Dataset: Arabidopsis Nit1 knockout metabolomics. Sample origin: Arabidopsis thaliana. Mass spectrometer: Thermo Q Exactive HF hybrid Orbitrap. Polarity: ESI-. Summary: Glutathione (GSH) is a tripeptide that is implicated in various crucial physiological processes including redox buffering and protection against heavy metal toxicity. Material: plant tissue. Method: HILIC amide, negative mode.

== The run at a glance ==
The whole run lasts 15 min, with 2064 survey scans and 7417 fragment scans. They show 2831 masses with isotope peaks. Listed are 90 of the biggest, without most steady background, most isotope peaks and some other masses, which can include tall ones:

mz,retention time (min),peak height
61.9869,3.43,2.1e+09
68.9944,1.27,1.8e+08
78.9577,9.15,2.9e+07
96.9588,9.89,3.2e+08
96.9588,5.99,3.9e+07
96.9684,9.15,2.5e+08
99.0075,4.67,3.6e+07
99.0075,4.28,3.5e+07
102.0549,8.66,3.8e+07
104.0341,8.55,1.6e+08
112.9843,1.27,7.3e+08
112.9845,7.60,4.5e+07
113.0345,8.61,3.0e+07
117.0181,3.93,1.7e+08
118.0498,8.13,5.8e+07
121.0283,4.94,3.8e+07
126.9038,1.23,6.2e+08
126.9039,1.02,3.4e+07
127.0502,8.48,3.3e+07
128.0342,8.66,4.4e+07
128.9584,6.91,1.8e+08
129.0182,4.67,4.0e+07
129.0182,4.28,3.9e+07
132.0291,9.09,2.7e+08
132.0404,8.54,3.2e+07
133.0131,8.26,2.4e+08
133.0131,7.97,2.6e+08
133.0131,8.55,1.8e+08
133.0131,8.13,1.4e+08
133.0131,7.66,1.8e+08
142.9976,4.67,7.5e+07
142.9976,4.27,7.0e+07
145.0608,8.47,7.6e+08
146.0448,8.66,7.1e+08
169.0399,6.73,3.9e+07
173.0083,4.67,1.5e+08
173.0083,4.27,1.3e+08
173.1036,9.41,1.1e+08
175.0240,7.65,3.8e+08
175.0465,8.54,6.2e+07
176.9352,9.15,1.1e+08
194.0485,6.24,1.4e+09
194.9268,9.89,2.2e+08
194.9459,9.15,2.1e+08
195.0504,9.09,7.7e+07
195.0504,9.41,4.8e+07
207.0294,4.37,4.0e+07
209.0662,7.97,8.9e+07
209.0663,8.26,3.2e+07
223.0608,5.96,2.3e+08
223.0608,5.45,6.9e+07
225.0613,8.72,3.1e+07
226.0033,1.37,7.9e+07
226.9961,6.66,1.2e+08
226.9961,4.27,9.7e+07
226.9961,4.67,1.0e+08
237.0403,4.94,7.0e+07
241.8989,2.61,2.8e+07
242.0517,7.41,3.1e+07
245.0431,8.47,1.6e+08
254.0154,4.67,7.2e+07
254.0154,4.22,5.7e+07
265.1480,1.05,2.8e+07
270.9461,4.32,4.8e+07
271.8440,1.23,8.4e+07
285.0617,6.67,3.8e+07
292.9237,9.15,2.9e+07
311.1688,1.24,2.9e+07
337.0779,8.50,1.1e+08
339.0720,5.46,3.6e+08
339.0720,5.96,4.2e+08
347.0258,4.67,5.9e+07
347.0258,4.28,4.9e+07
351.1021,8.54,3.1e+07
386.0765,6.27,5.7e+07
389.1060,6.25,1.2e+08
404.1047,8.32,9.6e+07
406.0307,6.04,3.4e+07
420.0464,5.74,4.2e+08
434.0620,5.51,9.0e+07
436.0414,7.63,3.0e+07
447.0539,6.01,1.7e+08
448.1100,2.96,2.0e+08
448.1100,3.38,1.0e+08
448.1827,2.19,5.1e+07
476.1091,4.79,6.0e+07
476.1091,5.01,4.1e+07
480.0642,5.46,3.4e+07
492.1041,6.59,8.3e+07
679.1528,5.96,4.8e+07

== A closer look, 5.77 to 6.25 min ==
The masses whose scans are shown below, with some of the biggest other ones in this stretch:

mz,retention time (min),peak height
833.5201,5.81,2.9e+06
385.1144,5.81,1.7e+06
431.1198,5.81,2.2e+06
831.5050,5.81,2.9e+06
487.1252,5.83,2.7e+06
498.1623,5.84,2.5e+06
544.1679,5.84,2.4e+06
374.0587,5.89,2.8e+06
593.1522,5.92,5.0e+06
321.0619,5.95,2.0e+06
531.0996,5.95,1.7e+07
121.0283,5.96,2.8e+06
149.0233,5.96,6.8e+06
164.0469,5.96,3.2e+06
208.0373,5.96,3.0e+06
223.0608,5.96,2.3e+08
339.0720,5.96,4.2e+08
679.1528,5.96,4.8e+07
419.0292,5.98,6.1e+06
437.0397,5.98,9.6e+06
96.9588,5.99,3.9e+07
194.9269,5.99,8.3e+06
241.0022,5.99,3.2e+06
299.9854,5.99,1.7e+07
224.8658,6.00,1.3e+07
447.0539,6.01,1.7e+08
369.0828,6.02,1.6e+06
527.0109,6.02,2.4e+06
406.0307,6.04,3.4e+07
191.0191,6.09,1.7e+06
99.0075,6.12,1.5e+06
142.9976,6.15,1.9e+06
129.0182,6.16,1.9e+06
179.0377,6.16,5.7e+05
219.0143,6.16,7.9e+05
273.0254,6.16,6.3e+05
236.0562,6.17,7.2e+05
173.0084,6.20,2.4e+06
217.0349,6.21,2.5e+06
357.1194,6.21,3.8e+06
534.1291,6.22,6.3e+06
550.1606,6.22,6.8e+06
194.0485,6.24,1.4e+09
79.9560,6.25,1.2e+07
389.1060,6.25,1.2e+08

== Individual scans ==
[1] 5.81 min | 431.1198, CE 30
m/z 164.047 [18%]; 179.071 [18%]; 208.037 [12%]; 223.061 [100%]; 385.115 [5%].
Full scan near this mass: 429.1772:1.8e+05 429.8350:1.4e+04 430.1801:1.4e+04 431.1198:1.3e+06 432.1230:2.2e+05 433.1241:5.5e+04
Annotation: Assigned product ions: 223.061 C11H11O5-, 179.071 C10H11O3-. Ion formula C18H23O12-; adduct and structure open. Likely class: Organooxygen compounds.

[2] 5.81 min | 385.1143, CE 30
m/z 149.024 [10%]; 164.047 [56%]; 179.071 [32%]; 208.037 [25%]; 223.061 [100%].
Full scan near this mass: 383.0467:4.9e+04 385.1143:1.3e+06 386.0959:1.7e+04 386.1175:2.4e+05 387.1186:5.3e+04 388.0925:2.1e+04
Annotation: Fragment formulas: 223.061 C11H11O5-, 179.071 C10H11O3-, 149.024 C8H5O3-. Tentatively Sinapic acid O-glucoside, COc1cc(C=CC(=O)O)cc(OC)c1OC1OC(CO)C(O)C(O)C1O or a related isomer (C17H22O10, [M-H]-).
Structure candidates for C17H22O10 [M-H]-, most likely first:
  Sinapic acid O-glucoside, COc1cc(C=CC(=O)O)cc(OC)c1OC1OC(CO)C(O)C(O)C1O 0.30
  Sinapoylhexoside, COc1cc(C=CC(=O)OC2OC(CO)C(O)C(O)C2O)cc(OC)c1O 0.16
  none of these 0.54

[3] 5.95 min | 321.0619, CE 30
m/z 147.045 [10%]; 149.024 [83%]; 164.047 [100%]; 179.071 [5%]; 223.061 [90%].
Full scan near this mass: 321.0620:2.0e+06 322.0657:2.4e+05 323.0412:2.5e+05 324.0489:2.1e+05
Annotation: Fragments: 223.061 C11H11O5-, 149.024 C8H5O3-, 147.045 C9H7O2-. Ion C15H13O8-, likely [M-H]- of C15H14O8; structure open.
Structure candidates, most likely first:
  Sinapoyl malate, COc1cc(C=CC(=O)OC(CC(=O)O)C(=O)O)cc(OC)c1O as [M-H-H2O]- 0.15
  COc1cc(C=CC(=O)O)cc(OC)c1OC(=O)C=CC(=O)O as [M-H]- (in silico) 0.15
  none of these 0.70

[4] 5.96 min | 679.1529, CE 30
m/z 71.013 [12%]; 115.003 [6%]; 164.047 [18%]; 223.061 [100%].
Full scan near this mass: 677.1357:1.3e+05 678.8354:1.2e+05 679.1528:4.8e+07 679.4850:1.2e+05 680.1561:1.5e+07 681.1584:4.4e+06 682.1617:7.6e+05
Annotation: Assigned ions: 223.061 C11H11O5-, 115.003 C4H3O4-, 71.013 C3H3O2-. Ion formula C30H31O18-; adduct and structure open.

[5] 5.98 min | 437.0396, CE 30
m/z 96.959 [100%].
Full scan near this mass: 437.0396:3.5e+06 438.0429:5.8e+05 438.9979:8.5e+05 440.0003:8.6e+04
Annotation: Ion formula C15H17O13S-; adduct and structure open. Another ion of the same compound would help confirm this.

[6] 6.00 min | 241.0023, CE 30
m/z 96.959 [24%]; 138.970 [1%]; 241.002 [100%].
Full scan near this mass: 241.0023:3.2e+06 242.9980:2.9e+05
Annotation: Peaks explained: 138.970 C2H3O5S-, 96.959 HO4S-. Ion formula C6H9O8S-; adduct and structure open.

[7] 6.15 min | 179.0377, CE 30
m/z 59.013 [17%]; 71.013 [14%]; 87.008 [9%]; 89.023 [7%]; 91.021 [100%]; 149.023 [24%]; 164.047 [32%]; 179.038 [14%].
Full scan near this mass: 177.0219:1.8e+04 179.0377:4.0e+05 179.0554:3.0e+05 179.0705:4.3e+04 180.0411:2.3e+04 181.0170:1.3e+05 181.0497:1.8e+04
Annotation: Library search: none. Formula: undetermined. Low-mass fragments fit 89.023 C3H5O3-, 87.008 C3H3O3-, 71.013 C3H3O2-, 59.013 C2H3O2-.

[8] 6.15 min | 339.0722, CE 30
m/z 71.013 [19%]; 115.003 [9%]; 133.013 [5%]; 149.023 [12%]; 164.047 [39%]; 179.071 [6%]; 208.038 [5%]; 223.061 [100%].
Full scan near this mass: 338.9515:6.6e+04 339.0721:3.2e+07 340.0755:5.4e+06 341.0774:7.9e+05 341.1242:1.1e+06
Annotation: Assigned ions: 223.061 C11H11O5-, 149.023 C8H5O3-, 71.013 C3H3O2-. [M-H]- of Sinapoyl malate (C15H16O9); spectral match. COc1cc(C=CC(=O)OC(CC(=O)O)C(=O)O)cc(OC)c1O

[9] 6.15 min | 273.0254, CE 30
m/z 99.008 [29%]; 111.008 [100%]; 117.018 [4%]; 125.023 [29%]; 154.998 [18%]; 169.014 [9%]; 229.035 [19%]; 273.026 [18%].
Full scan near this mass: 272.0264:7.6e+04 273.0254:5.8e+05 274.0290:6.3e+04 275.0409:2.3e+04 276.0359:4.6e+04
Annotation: Assigned product ions: 229.035 C9H9O7-, 169.014 C7H5O5-, 125.023 C6H5O3-, 117.018 C4H5O4-, 111.008 C5H3O3-, 99.008 C4H3O3-. Ion C10H9O9-, likely [M-H]- of C10H10O9; structure open. Likely class: Carboxylic acids and derivatives.
Structure candidates for C10H10O9 [M-H]-, most likely first:
  O=C(O)CC1(O)CC(=O)OC(=O)CCC(=O)OC1=O (in silico) 0.13
  none of these 0.87

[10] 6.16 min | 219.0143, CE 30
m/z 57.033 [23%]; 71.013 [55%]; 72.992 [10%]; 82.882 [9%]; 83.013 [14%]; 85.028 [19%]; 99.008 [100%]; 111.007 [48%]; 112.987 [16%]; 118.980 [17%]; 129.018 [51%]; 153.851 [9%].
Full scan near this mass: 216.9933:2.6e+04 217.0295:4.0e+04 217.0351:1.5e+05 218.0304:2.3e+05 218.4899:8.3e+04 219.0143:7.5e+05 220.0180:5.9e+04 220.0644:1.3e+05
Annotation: Assigned ions: 129.018 C5H5O4-, 111.007 C5H3O3-, 99.008 C4H3O3-, 85.028 C4H5O2-, 71.013 C3H3O2-, 57.033 C3H5O-. Ion formula C7H7O8-; adduct and structure open.

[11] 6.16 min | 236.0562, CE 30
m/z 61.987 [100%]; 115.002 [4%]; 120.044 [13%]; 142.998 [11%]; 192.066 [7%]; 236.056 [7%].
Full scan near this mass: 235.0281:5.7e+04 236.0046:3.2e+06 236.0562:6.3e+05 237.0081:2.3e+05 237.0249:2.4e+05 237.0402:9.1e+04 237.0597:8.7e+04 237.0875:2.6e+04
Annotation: Fragment formulas: 192.066 C10H10NO3-, 142.998 C5H3O5-, 120.044 C7H6NO-, 115.002 C4H3O4-. Ion formula C11H10NO5-; adduct and structure open.

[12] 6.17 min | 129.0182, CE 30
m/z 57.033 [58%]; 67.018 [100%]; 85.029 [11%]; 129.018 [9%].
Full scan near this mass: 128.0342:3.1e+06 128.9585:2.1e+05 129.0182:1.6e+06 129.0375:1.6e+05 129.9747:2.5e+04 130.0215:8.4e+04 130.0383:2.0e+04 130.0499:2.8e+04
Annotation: Assigned ions: 85.029 C4H5O2-, 67.018 C4H3O-, 57.033 C3H5O-. Ion formula C5H5O4-; adduct and structure open.

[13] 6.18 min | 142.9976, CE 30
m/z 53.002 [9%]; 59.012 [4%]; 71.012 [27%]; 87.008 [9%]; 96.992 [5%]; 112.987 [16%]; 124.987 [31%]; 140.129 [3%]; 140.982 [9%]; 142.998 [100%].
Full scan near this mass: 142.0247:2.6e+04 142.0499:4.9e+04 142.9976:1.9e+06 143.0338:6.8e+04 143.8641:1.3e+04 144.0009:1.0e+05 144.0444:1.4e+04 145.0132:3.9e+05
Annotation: Assigned product ions: 112.987 C4HO4-, 71.012 C3H3O2-. Ion formula C5H3O5-; adduct and structure open.

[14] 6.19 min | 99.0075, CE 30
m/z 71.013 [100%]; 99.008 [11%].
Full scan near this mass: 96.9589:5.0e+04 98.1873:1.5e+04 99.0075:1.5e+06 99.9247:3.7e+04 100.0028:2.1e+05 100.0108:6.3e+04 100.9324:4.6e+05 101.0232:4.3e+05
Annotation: Ion formula C4H3O3-; adduct and structure open.

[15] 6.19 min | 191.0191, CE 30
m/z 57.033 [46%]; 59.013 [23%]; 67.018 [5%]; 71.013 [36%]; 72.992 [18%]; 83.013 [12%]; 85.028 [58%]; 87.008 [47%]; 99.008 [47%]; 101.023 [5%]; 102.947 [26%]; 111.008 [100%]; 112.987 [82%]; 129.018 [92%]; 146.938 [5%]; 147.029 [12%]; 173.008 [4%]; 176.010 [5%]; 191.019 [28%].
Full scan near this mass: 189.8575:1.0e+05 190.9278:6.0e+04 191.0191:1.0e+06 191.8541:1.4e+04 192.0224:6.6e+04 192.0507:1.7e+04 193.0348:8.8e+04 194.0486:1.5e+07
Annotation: Fragment formulas: 129.018 C5H5O4-, 112.987 C4HO4-, 111.008 C5H3O3-. Ion formula C6H7O7-; adduct and structure open.

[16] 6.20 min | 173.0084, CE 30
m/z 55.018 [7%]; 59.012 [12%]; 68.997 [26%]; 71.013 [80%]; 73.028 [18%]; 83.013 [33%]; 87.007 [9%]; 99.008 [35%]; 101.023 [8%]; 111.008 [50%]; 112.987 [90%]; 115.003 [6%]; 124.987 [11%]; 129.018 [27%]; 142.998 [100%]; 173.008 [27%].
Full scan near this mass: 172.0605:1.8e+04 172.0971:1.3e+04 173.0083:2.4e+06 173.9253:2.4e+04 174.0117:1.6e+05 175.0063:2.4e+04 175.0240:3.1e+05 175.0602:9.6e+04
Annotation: Neutral losses: CH2O (formaldehyde) to 142.998. [M-H]- of Dehydroascorbic acid (C6H6O6); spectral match. O=C1OC(C(O)CO)C(=O)C1=O Regioisomers cannot be ruled out by MS2.

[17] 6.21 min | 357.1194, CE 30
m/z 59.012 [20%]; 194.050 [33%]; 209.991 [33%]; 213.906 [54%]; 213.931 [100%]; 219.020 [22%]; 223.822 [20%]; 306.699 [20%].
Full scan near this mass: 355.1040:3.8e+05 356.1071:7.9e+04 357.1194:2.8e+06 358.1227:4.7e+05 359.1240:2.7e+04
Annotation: Best ion formula, uncertain: C14H22NaO9-. Another ion of the same compound would help confirm this. Much of the strong signal is not assigned to this ion.

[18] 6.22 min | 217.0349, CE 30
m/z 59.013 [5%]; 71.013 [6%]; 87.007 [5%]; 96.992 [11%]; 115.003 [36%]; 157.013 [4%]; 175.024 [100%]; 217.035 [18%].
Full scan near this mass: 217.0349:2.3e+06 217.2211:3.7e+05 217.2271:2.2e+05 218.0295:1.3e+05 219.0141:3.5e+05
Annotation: Fragment formulas: 175.024 C6H7O6-, 115.003 C4H3O4-, 96.992 C4HO3-, 71.013 C3H3O2-. Ion C8H9O7-, likely [M-H]- of C8H10O7; structure open. Likely class: Dihydrofurans.
Structure candidates for C8H10O7 [M-H]-, most likely first:
  CC(=O)OC1=C(O)C(C(O)CO)OC1=O 0.25
  CC(=O)OC1=C(O)C(=O)OC1C(O)CO 0.25
  CC(=O)OCC(O)C1OC(=O)C(O)=C1O 0.06
  none of these 0.44

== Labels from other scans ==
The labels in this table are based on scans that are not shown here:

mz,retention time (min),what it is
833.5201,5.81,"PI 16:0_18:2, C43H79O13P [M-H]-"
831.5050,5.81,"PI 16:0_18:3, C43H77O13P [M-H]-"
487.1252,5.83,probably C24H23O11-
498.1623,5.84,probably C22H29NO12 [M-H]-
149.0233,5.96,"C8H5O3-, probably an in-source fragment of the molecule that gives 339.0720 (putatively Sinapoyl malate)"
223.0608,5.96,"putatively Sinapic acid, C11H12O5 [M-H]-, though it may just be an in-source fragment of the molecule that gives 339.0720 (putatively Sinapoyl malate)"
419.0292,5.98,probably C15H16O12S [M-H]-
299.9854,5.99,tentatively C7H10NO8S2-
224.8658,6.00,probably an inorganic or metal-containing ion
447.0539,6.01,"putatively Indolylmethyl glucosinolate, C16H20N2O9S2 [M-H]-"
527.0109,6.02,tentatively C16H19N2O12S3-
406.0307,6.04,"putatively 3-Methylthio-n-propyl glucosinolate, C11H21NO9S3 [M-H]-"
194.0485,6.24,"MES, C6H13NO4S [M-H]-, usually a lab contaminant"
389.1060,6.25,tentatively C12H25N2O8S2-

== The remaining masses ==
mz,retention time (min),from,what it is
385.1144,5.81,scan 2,"tentatively Sinapic acid O-glucoside or an isomer, C17H22O10 [M-H]-"
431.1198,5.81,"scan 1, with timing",probably [M+HCOO]- of the molecule that gives 385.1144 (tentatively Sinapic acid O-glucoside or an isomer)
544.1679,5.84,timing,probably [M+HCOO]- of the molecule that gives 498.1623 (C22H29NO12)
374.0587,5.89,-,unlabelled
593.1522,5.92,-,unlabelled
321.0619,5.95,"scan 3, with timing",probably [M-H-H2O]- of the molecule that gives 339.0720 (putatively Sinapoyl malate)
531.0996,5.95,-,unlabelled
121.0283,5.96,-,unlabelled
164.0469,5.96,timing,probably an in-source fragment of the molecule that gives 339.0720 (putatively Sinapoyl malate)
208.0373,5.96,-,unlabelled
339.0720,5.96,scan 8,"putatively Sinapoyl malate, C15H16O9 [M-H]-"
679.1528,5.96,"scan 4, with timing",probably [2M-H]- of the molecule that gives 339.0720 (putatively Sinapoyl malate)
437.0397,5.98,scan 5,probably C15H17O13S-
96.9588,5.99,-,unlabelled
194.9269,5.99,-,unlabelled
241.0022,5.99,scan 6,C6H9O8S-
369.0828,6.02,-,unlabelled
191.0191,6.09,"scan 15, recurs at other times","C6H7O7- (perhaps background, or a peak's tail)"
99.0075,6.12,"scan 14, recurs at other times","C4H3O3- (perhaps background, or a peak's tail)"
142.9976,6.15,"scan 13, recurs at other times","C5H3O5- (perhaps background, or a peak's tail)"
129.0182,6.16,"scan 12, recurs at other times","C5H5O4- (perhaps background, or a peak's tail)"
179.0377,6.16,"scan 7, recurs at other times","unlabelled (perhaps background, or a peak's tail)"
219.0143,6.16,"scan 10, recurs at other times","C7H7O8- (perhaps background, or a peak's tail)"
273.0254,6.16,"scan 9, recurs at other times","probably C10H10O9 [M-H]- (perhaps background, or a peak's tail)"
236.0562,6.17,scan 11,C11H10NO5-
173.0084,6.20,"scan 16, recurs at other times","putatively Dehydroascorbic acid, C6H6O6 [M-H]- (perhaps background, or a peak's tail)"
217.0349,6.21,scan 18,probably C8H10O7 [M-H]-
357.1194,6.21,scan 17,tentatively C14H22NaO9- (the spectrum may be mixed)
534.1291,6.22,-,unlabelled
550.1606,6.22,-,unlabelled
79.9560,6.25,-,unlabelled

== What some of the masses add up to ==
- At 5.81 min, 2 masses probably come from one molecule, tentatively Sinapic acid O-glucoside or an isomer (C17H22O10): 385.1144 [M-H]- and 431.1198 [M+HCOO]-.
- At 5.84 min, 2 masses probably come from one molecule, C22H29NO12: 498.1623 [M-H]- and 544.1679 [M+HCOO]-.
- At 5.96 min, 5 masses probably come from one molecule, putatively Sinapoyl malate (C15H16O9): 339.0720 [M-H]-, 321.0619 [M-H-H2O]-, 679.1528 [2M-H]-, 149.0233 fragment and 164.0469 fragment.